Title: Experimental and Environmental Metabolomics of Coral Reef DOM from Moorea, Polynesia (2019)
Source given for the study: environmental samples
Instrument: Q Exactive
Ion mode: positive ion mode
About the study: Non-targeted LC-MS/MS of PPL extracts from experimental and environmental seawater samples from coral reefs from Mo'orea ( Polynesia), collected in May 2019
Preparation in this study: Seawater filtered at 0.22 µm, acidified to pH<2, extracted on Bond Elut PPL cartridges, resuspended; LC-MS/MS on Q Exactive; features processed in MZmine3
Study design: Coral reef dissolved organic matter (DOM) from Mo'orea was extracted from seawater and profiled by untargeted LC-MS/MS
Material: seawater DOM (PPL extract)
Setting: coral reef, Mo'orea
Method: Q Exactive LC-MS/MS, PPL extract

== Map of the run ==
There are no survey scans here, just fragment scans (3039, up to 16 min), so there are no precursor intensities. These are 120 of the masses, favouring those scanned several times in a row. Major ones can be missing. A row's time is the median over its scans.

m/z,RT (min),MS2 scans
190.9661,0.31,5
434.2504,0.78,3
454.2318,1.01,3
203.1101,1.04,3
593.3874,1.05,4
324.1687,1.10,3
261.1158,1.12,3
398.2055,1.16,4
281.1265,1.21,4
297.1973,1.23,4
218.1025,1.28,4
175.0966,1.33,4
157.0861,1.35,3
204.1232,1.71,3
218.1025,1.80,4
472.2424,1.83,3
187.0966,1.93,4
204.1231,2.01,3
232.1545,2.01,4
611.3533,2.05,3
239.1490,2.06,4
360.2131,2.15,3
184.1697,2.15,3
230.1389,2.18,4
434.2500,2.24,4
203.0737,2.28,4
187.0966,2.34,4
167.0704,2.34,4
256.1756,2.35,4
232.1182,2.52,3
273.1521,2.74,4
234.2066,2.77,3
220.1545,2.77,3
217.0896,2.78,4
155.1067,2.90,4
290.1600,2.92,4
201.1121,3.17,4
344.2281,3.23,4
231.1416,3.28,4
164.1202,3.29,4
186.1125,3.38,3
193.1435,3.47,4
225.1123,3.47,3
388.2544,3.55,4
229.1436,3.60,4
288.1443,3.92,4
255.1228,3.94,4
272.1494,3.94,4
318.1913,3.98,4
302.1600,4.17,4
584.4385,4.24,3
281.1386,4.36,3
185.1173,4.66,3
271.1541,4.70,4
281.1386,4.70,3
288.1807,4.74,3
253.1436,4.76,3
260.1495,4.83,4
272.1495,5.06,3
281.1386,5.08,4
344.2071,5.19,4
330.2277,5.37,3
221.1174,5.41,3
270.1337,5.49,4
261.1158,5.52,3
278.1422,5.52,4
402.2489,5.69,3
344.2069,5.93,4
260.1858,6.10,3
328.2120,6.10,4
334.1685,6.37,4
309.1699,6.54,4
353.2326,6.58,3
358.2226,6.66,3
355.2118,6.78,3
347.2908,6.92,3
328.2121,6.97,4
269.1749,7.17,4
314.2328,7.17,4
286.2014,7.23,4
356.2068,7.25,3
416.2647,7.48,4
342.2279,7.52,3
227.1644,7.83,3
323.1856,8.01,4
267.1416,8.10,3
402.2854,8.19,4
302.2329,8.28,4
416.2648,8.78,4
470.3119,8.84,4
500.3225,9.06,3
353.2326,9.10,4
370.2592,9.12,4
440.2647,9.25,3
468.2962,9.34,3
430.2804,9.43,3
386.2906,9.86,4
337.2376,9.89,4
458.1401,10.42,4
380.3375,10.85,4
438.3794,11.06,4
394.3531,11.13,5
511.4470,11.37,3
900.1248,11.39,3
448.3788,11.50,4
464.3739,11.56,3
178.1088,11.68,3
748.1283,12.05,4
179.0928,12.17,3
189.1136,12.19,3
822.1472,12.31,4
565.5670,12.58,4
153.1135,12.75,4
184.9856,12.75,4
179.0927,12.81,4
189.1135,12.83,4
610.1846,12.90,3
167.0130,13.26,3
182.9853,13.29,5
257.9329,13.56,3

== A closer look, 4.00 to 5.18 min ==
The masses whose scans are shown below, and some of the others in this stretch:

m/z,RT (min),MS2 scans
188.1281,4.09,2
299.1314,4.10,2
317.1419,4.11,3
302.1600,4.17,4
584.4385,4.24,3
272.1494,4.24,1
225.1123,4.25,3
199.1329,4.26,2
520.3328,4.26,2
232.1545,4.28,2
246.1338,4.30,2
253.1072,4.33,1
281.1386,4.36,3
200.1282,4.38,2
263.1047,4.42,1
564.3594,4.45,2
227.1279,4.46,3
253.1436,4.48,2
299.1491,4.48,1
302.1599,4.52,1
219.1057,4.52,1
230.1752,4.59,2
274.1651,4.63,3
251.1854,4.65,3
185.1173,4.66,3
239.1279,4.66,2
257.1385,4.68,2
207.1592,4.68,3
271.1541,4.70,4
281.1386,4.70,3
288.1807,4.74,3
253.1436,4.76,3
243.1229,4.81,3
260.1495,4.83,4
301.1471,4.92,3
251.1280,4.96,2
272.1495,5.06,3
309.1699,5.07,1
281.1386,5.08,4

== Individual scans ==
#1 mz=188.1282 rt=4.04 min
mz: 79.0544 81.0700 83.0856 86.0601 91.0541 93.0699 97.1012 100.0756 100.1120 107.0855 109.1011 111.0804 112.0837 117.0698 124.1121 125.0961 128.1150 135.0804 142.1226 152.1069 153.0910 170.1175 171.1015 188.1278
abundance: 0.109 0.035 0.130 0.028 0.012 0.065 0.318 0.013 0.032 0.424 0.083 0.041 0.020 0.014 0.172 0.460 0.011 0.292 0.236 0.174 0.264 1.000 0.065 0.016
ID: Tentatively 9-amino-9-oxononanoic acid, NC(=O)CCCCCCCC(=O)O (C9H17NO3, [M+H]+). Class: Fatty Acyls.
Annotated peaks:
- 188.1278 C9H18NO3+ (precursor)
- 171.1015 C9H15O3+ (NH3 lost)
- 170.1175 C9H16NO2+ (H2O lost)
- 153.0910 C9H13O2+ (H2O + NH3 lost)
- 152.1069 C9H14NO+ (2 H2O lost)
- 142.1226 C8H16NO+ (CH2O2 lost)
- 125.0961 C8H13O+ (CH5NO2 lost)
- 124.1121 C8H14N+ (CH2O2 + H2O lost)
- 111.0804 C7H11O+ (C2H7NO2 lost)
- 109.1011 C8H13+ (CH5NO3 lost)
- 107.0855 C8H11+
- 97.1012 C7H13+ (C2H5NO3 lost)
- 93.0699 C7H9+
- 83.0856 C6H11+ (C3H7NO3 lost)
- 79.0544 C6H7+
Structure candidates for C9H17NO3 [M+H]+, most likely first:
- 9-amino-9-oxononanoic acid, NC(=O)CCCCCCCC(=O)O 0.53
- 8-amino-7-oxononanoic acid, CC(N)C(=O)CCCCCC(=O)O 0.07
- 8-amino-2-methyl-8-oxooctanoic acid, CC(CCCCCC(N)=O)C(=O)O 0.05
- something else 0.35

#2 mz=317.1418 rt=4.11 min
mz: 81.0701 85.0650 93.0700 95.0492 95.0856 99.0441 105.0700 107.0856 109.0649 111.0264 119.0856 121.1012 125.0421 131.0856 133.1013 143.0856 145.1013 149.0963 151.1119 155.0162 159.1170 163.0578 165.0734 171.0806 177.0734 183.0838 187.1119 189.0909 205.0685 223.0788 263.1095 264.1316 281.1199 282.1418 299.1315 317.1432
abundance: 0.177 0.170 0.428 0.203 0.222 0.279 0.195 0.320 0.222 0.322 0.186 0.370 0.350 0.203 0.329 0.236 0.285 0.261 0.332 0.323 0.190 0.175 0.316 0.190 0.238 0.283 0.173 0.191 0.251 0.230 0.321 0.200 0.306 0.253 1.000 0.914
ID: Mass differences fit H2O to 299.1315, 2 H2O to 281.1199, 3 H2O to 263.1095. Ranked ion formulas (unconfirmed): C15H25O5S+, score 0.63; C17H22N2O2P+, score 0.36. If C15H25O5S+: peaks explained: 299.1315 C15H23O4S+, 281.1199 C15H21O3S+, 263.1095 C15H19O2S+, 223.0788 C12H15O2S+, 205.0685 C12H13OS+, 189.0909 C12H13O2+, 187.1119 C13H15O+, 183.0838 C10H15OS+, 171.0806 C12H11O+, 165.0734 C10H13S+, 163.0578 C10H11S+, 159.1170 C12H15+, 155.0162 C7H7O2S+, 151.1119 C10H15O+, 143.0856 C11H11+, 131.0856 C10H11+, 125.0421 C7H9S+, 119.0856 C9H11+, 111.0264 C6H7S+, 109.0649 C7H9O+, 107.0856 C8H11+, 105.0700 C8H9+, 99.0441 C5H7O2+, 95.0856 C7H11+, 95.0492 C6H7O+, 93.0700 C7H9+, 85.0650 C5H9O+, 81.0701 C6H9+. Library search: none.

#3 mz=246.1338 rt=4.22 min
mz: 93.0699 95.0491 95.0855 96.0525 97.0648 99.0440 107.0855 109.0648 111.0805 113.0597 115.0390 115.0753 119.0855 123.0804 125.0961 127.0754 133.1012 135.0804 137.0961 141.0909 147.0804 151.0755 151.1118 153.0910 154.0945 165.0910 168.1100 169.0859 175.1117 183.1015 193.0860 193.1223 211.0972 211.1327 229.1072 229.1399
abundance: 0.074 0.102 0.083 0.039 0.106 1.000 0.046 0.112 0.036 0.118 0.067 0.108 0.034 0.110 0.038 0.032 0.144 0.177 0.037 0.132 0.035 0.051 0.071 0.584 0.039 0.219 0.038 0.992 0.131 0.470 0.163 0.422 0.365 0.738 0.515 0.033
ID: Ion C11H20NO5+, likely [M+NH4]+ of C11H16O5; structure open.
Annotated peaks:
- 229.1072 C11H17O5+ (NH3 lost)
- 211.0972 C11H15O4+ (H2O + NH3 lost)
- 193.0860 C11H13O3+ (2 H2O + NH3 lost)
- 183.1015 C10H15O3+ (CH5NO2 lost)
- 169.0859 C9H13O3+ (C2H7NO2 lost)
- 165.0910 C10H13O2+
- 153.0910 C9H13O2+ (C2H7NO3 lost)
- 151.1118 C10H15O+ (CH5NO4 lost)
- 151.0755 C9H11O2+
- 141.0909 C8H13O2+ (C3H7NO3 lost)
- 115.0753 C6H11O2+ (C5H9NO3 lost)
- 115.0390 C5H7O3+ (C6H13NO2 lost)
- 113.0597 C6H9O2+ (C5H11NO3 lost)
- 109.0648 C7H9O+ (C4H11NO4 lost)
- 107.0855 C8H11+ (C3H9NO5 lost)
- 99.0440 C5H7O2+ (C6H13NO3 lost)
- 97.0648 C6H9O+ (C5H11NO4 lost)
- 95.0855 C7H11+ (C4H9NO5 lost)
- 95.0491 C6H7O+ (C5H13NO4 lost)
- 93.0699 C7H9+ (C4H11NO5 lost)

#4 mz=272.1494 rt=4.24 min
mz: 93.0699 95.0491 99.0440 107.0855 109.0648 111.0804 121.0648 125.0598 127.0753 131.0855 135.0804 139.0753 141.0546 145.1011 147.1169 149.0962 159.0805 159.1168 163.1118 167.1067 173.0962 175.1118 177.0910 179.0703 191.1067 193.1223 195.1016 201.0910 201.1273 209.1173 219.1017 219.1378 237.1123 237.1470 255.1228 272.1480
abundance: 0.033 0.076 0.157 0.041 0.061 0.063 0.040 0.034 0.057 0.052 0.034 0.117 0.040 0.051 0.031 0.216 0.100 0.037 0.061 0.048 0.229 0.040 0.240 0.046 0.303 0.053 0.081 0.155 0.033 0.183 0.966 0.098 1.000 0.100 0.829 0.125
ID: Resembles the [M+NH4]+ spectrum of a known compound (C=C1C(=O)OC2C1CCC(C)C1(CCC(=O)O1)C2(C)O, m/z 298.1649); the precursor differs by -C2H2. Likely C13H18O5, observed as [M+NH4]+. The scaffold is a hypothesis.
Annotated peaks:
- 272.1480 C13H22NO5+ (precursor)
- 255.1228 C13H19O5+ (NH3 lost)
- 237.1123 C13H17O4+ (H2O + NH3 lost)
- 219.1017 C13H15O3+ (2 H2O + NH3 lost)
- 209.1173 C12H17O3+ (CH5NO2 lost)
- 201.0910 C13H13O2+
- 195.1016 C11H15O3+ (C2H7NO2 lost)
- 191.1067 C12H15O2+
- 177.0910 C11H13O2+
- 175.1118 C12H15O+
- 173.0962 C12H13O+
- 163.1118 C11H15O+ (C2H7NO4 lost)
- 159.1168 C12H15+
- 159.0805 C11H11O+
- 147.1169 C11H15+ (C2H7NO5 lost)
- 139.0753 C8H11O2+ (C5H11NO3 lost)
- 131.0855 C10H11+
- 125.0598 C7H9O2+ (C6H13NO3 lost)
- 121.0648 C8H9O+ (C5H13NO4 lost)
- 107.0855 C8H11+ (C5H11NO5 lost)
- 99.0440 C5H7O2+ (C8H15NO3 lost)
- 93.0699 C7H9+ (C6H13NO5 lost)

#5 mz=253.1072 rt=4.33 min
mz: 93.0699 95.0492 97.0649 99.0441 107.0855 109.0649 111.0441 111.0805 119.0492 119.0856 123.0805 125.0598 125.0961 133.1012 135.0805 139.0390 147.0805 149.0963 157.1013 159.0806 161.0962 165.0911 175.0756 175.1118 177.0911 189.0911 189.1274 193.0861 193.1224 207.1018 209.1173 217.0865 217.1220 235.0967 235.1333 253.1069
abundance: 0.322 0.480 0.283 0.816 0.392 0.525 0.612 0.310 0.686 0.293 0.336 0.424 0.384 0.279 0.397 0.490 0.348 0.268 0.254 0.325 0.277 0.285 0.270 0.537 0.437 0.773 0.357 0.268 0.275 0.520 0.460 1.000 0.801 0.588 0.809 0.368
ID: Ion formula C13H17O5+; adduct and structure open.
Annotated peaks:
- 253.1069 C13H17O5+ (precursor)
- 235.0967 C13H15O4+ (H2O lost)
- 217.0865 C13H13O3+ (2 H2O lost)
- 209.1173 C12H17O3+ (CO2 lost)
- 207.1018 C12H15O3+ (CH2O2 lost)
- 193.0861 C11H13O3+ (C2H4O2 lost)
- 189.0911 C12H13O2+ (CH2O2 + H2O lost)
- 177.0911 C11H13O2+ (C2H4O3 lost)
- 175.1118 C12H15O+ (CH2O4 lost)
- 175.0756 C11H11O2+ (C2H6O3 lost)
- 165.0911 C10H13O2+ (C3H4O3 lost)
- 161.0962 C11H13O+ (C2H4O4 lost)
- 159.0806 C11H11O+ (C2H6O4 lost)
- 157.1013 C12H13+ (CH4O5 lost)
- 147.0805 C10H11O+ (C3H6O4 lost)
- 139.0390 C7H7O3+ (C6H10O2 lost)
- 125.0961 C8H13O+ (C5H4O4 lost)
- 125.0598 C7H9O2+ (C6H8O3 lost)
- 119.0856 C9H11+ (C4H6O5 lost)
- 119.0492 C8H7O+ (C5H10O4 lost)
- 111.0805 C7H11O+ (C6H6O4 lost)
- 111.0441 C6H7O2+ (C7H10O3 lost)
- 109.0649 C7H9O+ (C6H8O4 lost)
- 107.0855 C8H11+ (C5H6O5 lost)
- 99.0441 C5H7O2+ (C8H10O3 lost)
- 97.0649 C6H9O+ (C7H8O4 lost)
- 95.0492 C6H7O+ (C7H10O4 lost)
- 93.0699 C7H9+ (C6H8O5 lost)

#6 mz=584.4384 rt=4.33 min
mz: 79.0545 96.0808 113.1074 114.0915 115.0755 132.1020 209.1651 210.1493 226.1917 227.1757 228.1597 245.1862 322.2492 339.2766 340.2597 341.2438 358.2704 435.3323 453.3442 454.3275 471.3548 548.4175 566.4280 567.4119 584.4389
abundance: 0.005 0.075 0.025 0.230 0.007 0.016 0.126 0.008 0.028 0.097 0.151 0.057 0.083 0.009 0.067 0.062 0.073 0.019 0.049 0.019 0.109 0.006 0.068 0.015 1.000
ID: Likely NCCCCCC(=O)NCCCCCC(=O)NCCCCCC(=O)NCCCCCC(=O)NCCCCCC(=O)O (C30H57N5O6, [M+H]+). Class: Fatty Acyls.
Annotated peaks:
- 584.4389 C30H58N5O6+ (precursor)
- 567.4119 C30H55N4O6+ (NH3 lost)
- 566.4280 C30H56N5O5+ (H2O lost)
- 471.3548 C24H47N4O5+ from *NCCCCCC(=O)NCCCCCC(=O)NCCCCCC(=O)NCCCCCC(=O)O
- 454.3275 C24H44N3O5+ from *CCCCCC(=O)NCCCCCC(=O)NCCCCCC(=O)NCCCCCC(=O)O
- 453.3442 C24H45N4O4+ from *C(=O)CCCCCNC(=O)CCCCCNC(=O)CCCCCNC(=O)CCCCCN
- 435.3323 C24H43N4O3+ (C6H15NO3 lost)
- 358.2704 C18H36N3O4+ from *NCCCCCC(=O)NCCCCCC(=O)NCCCCCC(=O)O
- 341.2438 C18H33N2O4+ from *CCCCCC(=O)NCCCCCC(=O)NCCCCCC(=O)O
- 340.2597 C18H34N3O3+ from *C(=O)CCCCCNC(=O)CCCCCNC(=O)CCCCCN
- 339.2766 C18H35N4O2+
- 322.2492 C18H32N3O2+
- 245.1862 C12H25N2O3+ from *NCCCCCC(=O)NCCCCCC(=O)O
- 228.1597 C12H22NO3+ from *CCCCCC(=O)NCCCCCC(=O)O
- 227.1757 C12H23N2O2+ from *C(=O)CCCCCNC(=O)CCCCCN
- 226.1917 C12H24N3O+
- 209.1651 C12H21N2O+
- 132.1020 C6H14NO2+ from *NCCCCCC(=O)O
- 114.0915 C6H12NO+ from *C(=O)CCCCCN
- 113.1074 C6H13N2+
- 96.0808 C6H10N+
Structure candidates for C30H57N5O6 [M+H]+, most likely first:
- NCCCCCC(=O)NCCCCCC(=O)NCCCCCC(=O)NCCCCCC(=O)NCCCCCC(=O)O 0.80
- something else 0.20

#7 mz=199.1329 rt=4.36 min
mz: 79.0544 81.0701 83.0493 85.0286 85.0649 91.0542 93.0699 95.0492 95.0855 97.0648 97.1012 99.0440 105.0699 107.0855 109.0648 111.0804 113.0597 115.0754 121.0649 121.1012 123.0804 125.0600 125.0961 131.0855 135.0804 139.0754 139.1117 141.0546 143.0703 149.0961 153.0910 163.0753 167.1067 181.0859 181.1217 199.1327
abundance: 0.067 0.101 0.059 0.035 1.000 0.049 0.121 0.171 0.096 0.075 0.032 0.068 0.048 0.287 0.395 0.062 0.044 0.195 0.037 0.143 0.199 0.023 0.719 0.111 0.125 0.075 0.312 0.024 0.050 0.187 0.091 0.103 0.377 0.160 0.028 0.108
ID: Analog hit: Methyl jasmonate | CCC=CCC1C(=O)CCC1CC(=O)OC | [M+H]+ | delta -26.0157 | -C2H2. Formula C11H18O3, [M+H]+. The scaffold is a hypothesis.
Annotated peaks:
- 199.1327 C11H19O3+ (precursor)
- 181.1217 C11H17O2+ (H2O lost)
- 167.1067 C10H15O2+ (CH4O lost)
- 143.0703 C7H11O3+ (C4H8 lost)
- 139.1117 C9H15O+ (C2H4O2 lost)
- 139.0754 C8H11O2+ (C3H8O lost)
- 131.0855 C10H11+
- 125.0961 C8H13O+ (C3H6O2 lost)
- 125.0600 C7H9O2+ (C4H10O lost)
- 111.0804 C7H11O+ (C4H8O2 lost)
- 109.0648 C7H9O+ (C4H10O2 lost)
- 107.0855 C8H11+ (C3H8O3 lost)
- 105.0699 C8H9+
- 97.1012 C7H13+ (C4H6O3 lost)
- 97.0648 C6H9O+ (C5H10O2 lost)
- 95.0855 C7H11+ (C4H8O3 lost)
- 95.0492 C6H7O+ (C5H12O2 lost)
- 93.0699 C7H9+ (C4H10O3 lost)
- 91.0542 C7H7+
- 85.0649 C5H9O+ (C6H10O2 lost)
- 83.0493 C5H7O+ (C6H12O2 lost)
- 81.0701 C6H9+ (C5H10O3 lost)
- 79.0544 C6H7+ (C5H12O3 lost)

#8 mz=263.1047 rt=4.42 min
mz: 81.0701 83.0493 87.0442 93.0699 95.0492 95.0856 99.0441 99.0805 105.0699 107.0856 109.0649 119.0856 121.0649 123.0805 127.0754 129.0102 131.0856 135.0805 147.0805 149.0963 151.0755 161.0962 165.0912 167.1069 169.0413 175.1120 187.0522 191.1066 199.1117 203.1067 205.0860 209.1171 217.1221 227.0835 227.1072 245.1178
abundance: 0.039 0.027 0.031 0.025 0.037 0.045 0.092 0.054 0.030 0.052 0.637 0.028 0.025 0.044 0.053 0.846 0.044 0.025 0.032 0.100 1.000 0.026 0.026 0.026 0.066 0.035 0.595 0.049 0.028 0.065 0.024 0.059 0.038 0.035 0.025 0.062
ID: Tentative composition C13H20KO3+. This ion alone may not settle the call.
Annotated peaks:
- 209.1171 C12H17O3+ (CH3K lost)
- 191.1066 C12H15O2+
- 187.0522 C10H12KO+ (C3H8O2 lost)
- 169.0413 C10H10K+
- 151.0755 C9H11O2+ (C4H9KO lost)
- 131.0856 C10H11+
- 129.0102 C7H6K+ (C6H14O3 lost)
- 127.0754 C7H11O2+ (C6H9KO lost)
- 109.0649 C7H9O+ (C6H11KO2 lost)
- 107.0856 C8H11+ (C5H9KO3 lost)
- 99.0805 C6H11O+ (C7H9KO2 lost)
- 99.0441 C5H7O2+ (C8H13KO lost)
- 95.0856 C7H11+ (C6H9KO3 lost)

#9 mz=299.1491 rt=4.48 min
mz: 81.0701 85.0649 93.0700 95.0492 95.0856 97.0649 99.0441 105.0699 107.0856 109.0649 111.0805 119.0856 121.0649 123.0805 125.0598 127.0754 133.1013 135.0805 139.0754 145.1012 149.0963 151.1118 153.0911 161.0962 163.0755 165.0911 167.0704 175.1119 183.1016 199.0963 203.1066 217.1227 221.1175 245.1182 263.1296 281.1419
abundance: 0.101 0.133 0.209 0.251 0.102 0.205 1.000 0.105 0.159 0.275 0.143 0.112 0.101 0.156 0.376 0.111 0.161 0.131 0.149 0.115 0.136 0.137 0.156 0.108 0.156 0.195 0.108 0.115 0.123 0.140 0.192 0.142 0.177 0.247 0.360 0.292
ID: Ion formula C15H23O6+; adduct and structure open.
Annotated peaks:
- 245.1182 C15H17O3+ (3 H2O lost)
- 221.1175 C13H17O3+ (C2H6O3 lost)
- 217.1227 C14H17O2+
- 203.1066 C13H15O2+
- 199.0963 C10H15O4+ (C5H8O2 lost)
- 183.1016 C10H15O3+ (C5H8O3 lost)
- 175.1119 C12H15O+ (C3H8O5 lost)
- 167.0704 C9H11O3+ (C6H12O3 lost)
- 165.0911 C10H13O2+ (C5H10O4 lost)
- 163.0755 C10H11O2+ (C5H12O4 lost)
- 161.0962 C11H13O+ (C4H10O5 lost)
- 153.0911 C9H13O2+ (C6H10O4 lost)
- 151.1118 C10H15O+ (C5H8O5 lost)
- 139.0754 C8H11O2+ (C7H12O4 lost)
- 127.0754 C7H11O2+ (C8H12O4 lost)
- 125.0598 C7H9O2+ (C8H14O4 lost)
- 121.0649 C8H9O+ (C7H14O5 lost)
- 119.0856 C9H11+ (C6H12O6 lost)
- 111.0805 C7H11O+ (C8H12O5 lost)
- 109.0649 C7H9O+ (C8H14O5 lost)
- 107.0856 C8H11+ (C7H12O6 lost)
- 105.0699 C8H9+ (C7H14O6 lost)
- 99.0441 C5H7O2+
- 97.0649 C6H9O+
- 95.0856 C7H11+
- 95.0492 C6H7O+
- 93.0700 C7H9+
- 85.0649 C5H9O+
- 81.0701 C6H9+

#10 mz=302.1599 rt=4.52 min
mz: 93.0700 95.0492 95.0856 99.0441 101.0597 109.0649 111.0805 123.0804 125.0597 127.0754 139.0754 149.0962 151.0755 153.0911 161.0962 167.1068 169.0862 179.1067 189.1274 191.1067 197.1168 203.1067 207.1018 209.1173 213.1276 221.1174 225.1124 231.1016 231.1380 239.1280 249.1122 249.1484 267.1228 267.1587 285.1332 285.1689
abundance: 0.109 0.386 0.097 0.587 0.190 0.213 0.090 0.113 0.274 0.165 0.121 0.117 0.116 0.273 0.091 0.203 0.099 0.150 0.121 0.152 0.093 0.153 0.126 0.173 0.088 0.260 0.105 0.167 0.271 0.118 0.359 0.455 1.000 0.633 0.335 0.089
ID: Ion C14H24NO6+, likely [M+NH4]+ of C14H20O6; structure open.
Annotated peaks:
- 285.1332 C14H21O6+ (NH3 lost)
- 267.1228 C14H19O5+ (H2O + NH3 lost)
- 249.1122 C14H17O4+ (2 H2O + NH3 lost)
- 239.1280 C13H19O4+ (CH5NO2 lost)
- 231.1016 C14H15O3+
- 225.1124 C12H17O4+ (C2H7NO2 lost)
- 221.1174 C13H17O3+
- 209.1173 C12H17O3+ (C2H7NO3 lost)
- 207.1018 C12H15O3+
- 203.1067 C13H15O2+
- 197.1168 C11H17O3+ (C3H7NO3 lost)
- 191.1067 C12H15O2+
- 189.1274 C13H17O+
- 179.1067 C11H15O2+ (C3H9NO4 lost)
- 169.0862 C9H13O3+ (C5H11NO3 lost)
- 167.1068 C10H15O2+ (C4H9NO4 lost)
- 161.0962 C11H13O+
- 153.0911 C9H13O2+ (C5H11NO4 lost)
- 151.0755 C9H11O2+ (C5H13NO4 lost)
- 139.0754 C8H11O2+ (C6H13NO4 lost)
- 127.0754 C7H11O2+ (C7H13NO4 lost)
- 125.0597 C7H9O2+ (C7H15NO4 lost)
- 111.0805 C7H11O+ (C7H13NO5 lost)
- 109.0649 C7H9O+ (C7H15NO5 lost)
- 101.0597 C5H9O2+
- 99.0441 C5H7O2+
- 95.0856 C7H11+
- 95.0492 C6H7O+
- 93.0700 C7H9+

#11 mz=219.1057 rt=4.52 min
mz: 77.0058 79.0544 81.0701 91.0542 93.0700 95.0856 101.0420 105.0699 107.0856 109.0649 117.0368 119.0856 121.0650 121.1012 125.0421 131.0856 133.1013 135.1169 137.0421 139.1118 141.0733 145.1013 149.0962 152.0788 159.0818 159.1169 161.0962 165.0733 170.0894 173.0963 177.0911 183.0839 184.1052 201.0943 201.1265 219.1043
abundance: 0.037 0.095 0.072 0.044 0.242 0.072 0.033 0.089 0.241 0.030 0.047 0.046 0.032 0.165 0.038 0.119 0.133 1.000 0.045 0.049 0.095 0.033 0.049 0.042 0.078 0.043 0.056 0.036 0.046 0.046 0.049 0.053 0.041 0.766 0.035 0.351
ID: Tentative composition C10H19O3S+.
Annotated peaks:
- 219.1043 C10H19O3S+ (precursor)
- 201.0943 C10H17O2S+ (H2O lost)
- 183.0839 C10H15OS+ (2 H2O lost)
- 141.0733 C8H13S+ (C2H6O3 lost)
- 139.1118 C9H15O+ (CH4O2S lost)
- 137.0421 C8H9S+
- 135.1169 C10H15+
- 131.0856 C10H11+
- 119.0856 C9H11+
- 117.0368 C5H9OS+ (C5H10O2 lost)
- 107.0856 C8H11+
- 105.0699 C8H9+
- 95.0856 C7H11+ (C3H8O3S lost)
- 93.0700 C7H9+
- 91.0542 C7H7+
- 81.0701 C6H9+ (C4H10O3S lost)
- 79.0544 C6H7+

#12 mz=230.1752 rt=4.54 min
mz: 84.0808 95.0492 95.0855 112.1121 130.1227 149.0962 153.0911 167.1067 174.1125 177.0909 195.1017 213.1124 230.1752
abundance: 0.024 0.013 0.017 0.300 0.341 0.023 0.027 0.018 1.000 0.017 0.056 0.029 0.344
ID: Likely Icaridin, CCC(C)OC(=O)N1CCCCC1CCO (C12H23NO3, [M+H]+). Class: Piperidines.
Annotated peaks:
- 230.1752 C12H24NO3+ (precursor)
- 174.1125 C8H16NO3+ from *OC(=O)N1CCCCC1CCO
- 130.1227 C7H16NO+ from *N1CCCCC1CCO
- 112.1121 C7H14N+ (C5H10O3 lost)
Structure candidates for C12H23NO3 [M+H]+, most likely first:
- Icaridin, CCC(C)OC(=O)N1CCCCC1CCO 0.81
- something else 0.19

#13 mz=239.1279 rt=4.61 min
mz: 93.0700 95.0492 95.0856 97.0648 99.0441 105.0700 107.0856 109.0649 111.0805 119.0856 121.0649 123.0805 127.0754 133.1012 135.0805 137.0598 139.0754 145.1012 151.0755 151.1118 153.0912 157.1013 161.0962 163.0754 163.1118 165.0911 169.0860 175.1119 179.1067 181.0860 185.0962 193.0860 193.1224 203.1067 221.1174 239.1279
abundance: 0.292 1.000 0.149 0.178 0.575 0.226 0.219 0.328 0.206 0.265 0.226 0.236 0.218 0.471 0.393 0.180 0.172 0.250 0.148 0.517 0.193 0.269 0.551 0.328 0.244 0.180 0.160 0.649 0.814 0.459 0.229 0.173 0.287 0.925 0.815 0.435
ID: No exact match. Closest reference: artemisinin, CC1CCC2C(C)C(=O)OC3OC4(C)CCC1C32OO4 ([M+H-H2O]+ 265.1434), shifted by -26.0157 (-C2H2). Ion formula C13H19O4+. Treat the relationship as a lead only.
Annotated peaks:
- 239.1279 C13H19O4+ (precursor)
- 221.1174 C13H17O3+ (H2O lost)
- 203.1067 C13H15O2+ (2 H2O lost)
- 193.1224 C12H17O2+ (CH2O2 lost)
- 185.0962 C13H13O+ (3 H2O lost)
- 181.0860 C10H13O3+ (C3H6O lost)
- 179.1067 C11H15O2+ (C2H4O2 lost)
- 175.1119 C12H15O+ (CH2O2 + H2O lost)
- 165.0911 C10H13O2+ (C3H6O2 lost)
- 163.1118 C11H15O+ (C2H4O3 lost)
- 163.0754 C10H11O2+ (C3H8O2 lost)
- 161.0962 C11H13O+ (C2H6O3 lost)
- 157.1013 C12H13+
- 153.0912 C9H13O2+ (C4H6O2 lost)
- 151.1118 C10H15O+ (C3H4O3 lost)
- 151.0755 C9H11O2+ (C4H8O2 lost)
- 139.0754 C8H11O2+ (C5H8O2 lost)
- 121.0649 C8H9O+ (C5H10O3 lost)
- 119.0856 C9H11+ (C4H8O4 lost)
- 109.0649 C7H9O+ (C6H10O3 lost)
- 107.0856 C8H11+ (C5H8O4 lost)
- 105.0700 C8H9+ (C5H10O4 lost)
- 99.0441 C5H7O2+ (C8H12O2 lost)
- 97.0648 C6H9O+ (C7H10O3 lost)
- 95.0856 C7H11+ (C6H8O4 lost)
- 95.0492 C6H7O+ (C7H12O3 lost)
- 93.0700 C7H9+ (C6H10O4 lost)

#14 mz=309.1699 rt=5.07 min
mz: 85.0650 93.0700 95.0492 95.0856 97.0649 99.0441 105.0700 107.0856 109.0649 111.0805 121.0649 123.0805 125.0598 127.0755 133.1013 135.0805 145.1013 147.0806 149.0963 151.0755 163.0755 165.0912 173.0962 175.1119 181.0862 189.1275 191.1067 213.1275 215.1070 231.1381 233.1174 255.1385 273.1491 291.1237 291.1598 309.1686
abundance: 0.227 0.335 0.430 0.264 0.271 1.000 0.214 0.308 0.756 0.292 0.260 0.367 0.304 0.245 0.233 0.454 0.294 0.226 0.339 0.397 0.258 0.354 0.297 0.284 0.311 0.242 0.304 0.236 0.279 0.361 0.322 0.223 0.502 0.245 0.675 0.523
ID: Ion formula C17H25O5+; adduct and structure open.
Annotated peaks:
- 309.1686 C17H25O5+ (precursor)
- 291.1598 C17H23O4+ (H2O lost)
- 273.1491 C17H21O3+ (2 H2O lost)
- 255.1385 C17H19O2+ (3 H2O lost)
- 233.1174 C14H17O3+ (C3H8O2 lost)
- 231.1381 C15H19O2+ (C2H6O3 lost)
- 215.1070 C14H15O2+
- 213.1275 C15H17O+
- 191.1067 C12H15O2+ (C5H10O3 lost)
- 189.1275 C13H17O+ (C4H8O4 lost)
- 181.0862 C10H13O3+ (C7H12O2 lost)
- 175.1119 C12H15O+ (C5H10O4 lost)
- 173.0962 C12H13O+ (C5H12O4 lost)
- 165.0912 C10H13O2+ (C7H12O3 lost)
- 163.0755 C10H11O2+ (C7H14O3 lost)
- 151.0755 C9H11O2+ (C8H14O3 lost)
- 147.0806 C10H11O+ (C7H14O4 lost)
- 127.0755 C7H11O2+ (C10H14O3 lost)
- 125.0598 C7H9O2+ (C10H16O3 lost)
- 121.0649 C8H9O+ (C9H16O4 lost)
- 111.0805 C7H11O+ (C10H14O4 lost)
- 109.0649 C7H9O+
- 107.0856 C8H11+
- 105.0700 C8H9+
- 99.0441 C5H7O2+
- 97.0649 C6H9O+
- 95.0856 C7H11+
- 95.0492 C6H7O+
- 93.0700 C7H9+
- 85.0650 C5H9O+

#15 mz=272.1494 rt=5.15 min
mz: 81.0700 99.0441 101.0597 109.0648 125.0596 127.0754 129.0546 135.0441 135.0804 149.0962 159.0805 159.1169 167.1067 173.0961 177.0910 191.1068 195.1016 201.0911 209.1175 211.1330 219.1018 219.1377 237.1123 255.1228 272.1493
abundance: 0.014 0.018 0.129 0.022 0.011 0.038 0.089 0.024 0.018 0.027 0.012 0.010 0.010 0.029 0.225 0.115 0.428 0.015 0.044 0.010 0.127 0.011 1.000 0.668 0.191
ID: Ion C13H22NO5+, likely [M+NH4]+ of C13H18O5; structure open.
Annotated peaks:
- 272.1493 C13H22NO5+ (precursor)
- 255.1228 C13H19O5+ (NH3 lost)
- 237.1123 C13H17O4+ (H2O + NH3 lost)
- 219.1018 C13H15O3+ (2 H2O + NH3 lost)
- 209.1175 C12H17O3+ (CH5NO2 lost)
- 195.1016 C11H15O3+ (C2H7NO2 lost)
- 191.1068 C12H15O2+
- 177.0910 C11H13O2+
- 129.0546 C6H9O3+ (C7H13NO2 lost)
- 101.0597 C5H9O2+ (C8H13NO3 lost)

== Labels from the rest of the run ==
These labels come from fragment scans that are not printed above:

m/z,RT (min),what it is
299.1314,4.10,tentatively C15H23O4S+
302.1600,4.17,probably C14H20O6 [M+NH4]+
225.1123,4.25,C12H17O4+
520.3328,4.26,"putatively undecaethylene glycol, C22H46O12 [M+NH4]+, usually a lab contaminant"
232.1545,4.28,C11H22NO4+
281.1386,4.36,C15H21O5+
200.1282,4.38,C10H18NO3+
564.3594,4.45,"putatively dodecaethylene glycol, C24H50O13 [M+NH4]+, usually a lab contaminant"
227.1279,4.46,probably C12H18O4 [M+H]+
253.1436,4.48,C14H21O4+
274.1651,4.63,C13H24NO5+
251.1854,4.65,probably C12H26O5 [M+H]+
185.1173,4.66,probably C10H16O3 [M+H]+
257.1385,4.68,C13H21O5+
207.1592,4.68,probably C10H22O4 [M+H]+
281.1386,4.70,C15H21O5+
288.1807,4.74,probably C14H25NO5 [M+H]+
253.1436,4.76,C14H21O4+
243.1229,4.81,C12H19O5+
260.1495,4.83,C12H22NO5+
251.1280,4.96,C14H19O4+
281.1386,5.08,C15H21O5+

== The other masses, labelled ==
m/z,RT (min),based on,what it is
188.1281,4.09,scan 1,"tentatively 9-amino-9-oxononanoic acid, C9H17NO3 [M+H]+"
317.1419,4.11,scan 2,unlabelled
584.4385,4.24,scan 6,"likely NCCCCCC(=O)NCCCCCC(=O)NCCCCCC(=O)NCCCCCC(=O)NCCCCCC(=O)O, C30H57N5O6 [M+H]+, usually a lab contaminant"
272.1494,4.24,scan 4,probably C13H18O5 [M+NH4]+
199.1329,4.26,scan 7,probably C11H18O3 [M+H]+
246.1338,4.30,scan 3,probably C11H16O5 [M+NH4]+
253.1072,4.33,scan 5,C13H17O5+
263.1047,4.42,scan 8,tentatively C13H20KO3+
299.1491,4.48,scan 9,C15H23O6+
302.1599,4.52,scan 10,probably C14H20O6 [M+NH4]+
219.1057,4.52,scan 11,tentatively C10H19O3S+
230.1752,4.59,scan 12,"likely Icaridin, C12H23NO3 [M+H]+"
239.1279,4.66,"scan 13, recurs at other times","C13H19O4+ (perhaps background, or a peak's tail)"
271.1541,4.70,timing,probably [M+H-NH3]+ of the molecule that gives 288.1807 (C14H25NO5)
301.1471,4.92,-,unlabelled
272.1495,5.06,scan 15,probably C13H18O5 [M+NH4]+
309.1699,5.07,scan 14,C17H25O5+

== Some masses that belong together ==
- At 4.74 min, 2 masses probably come from one molecule, C14H25NO5: 288.1807 [M+H]+ and 271.1541 [M+H-NH3]+.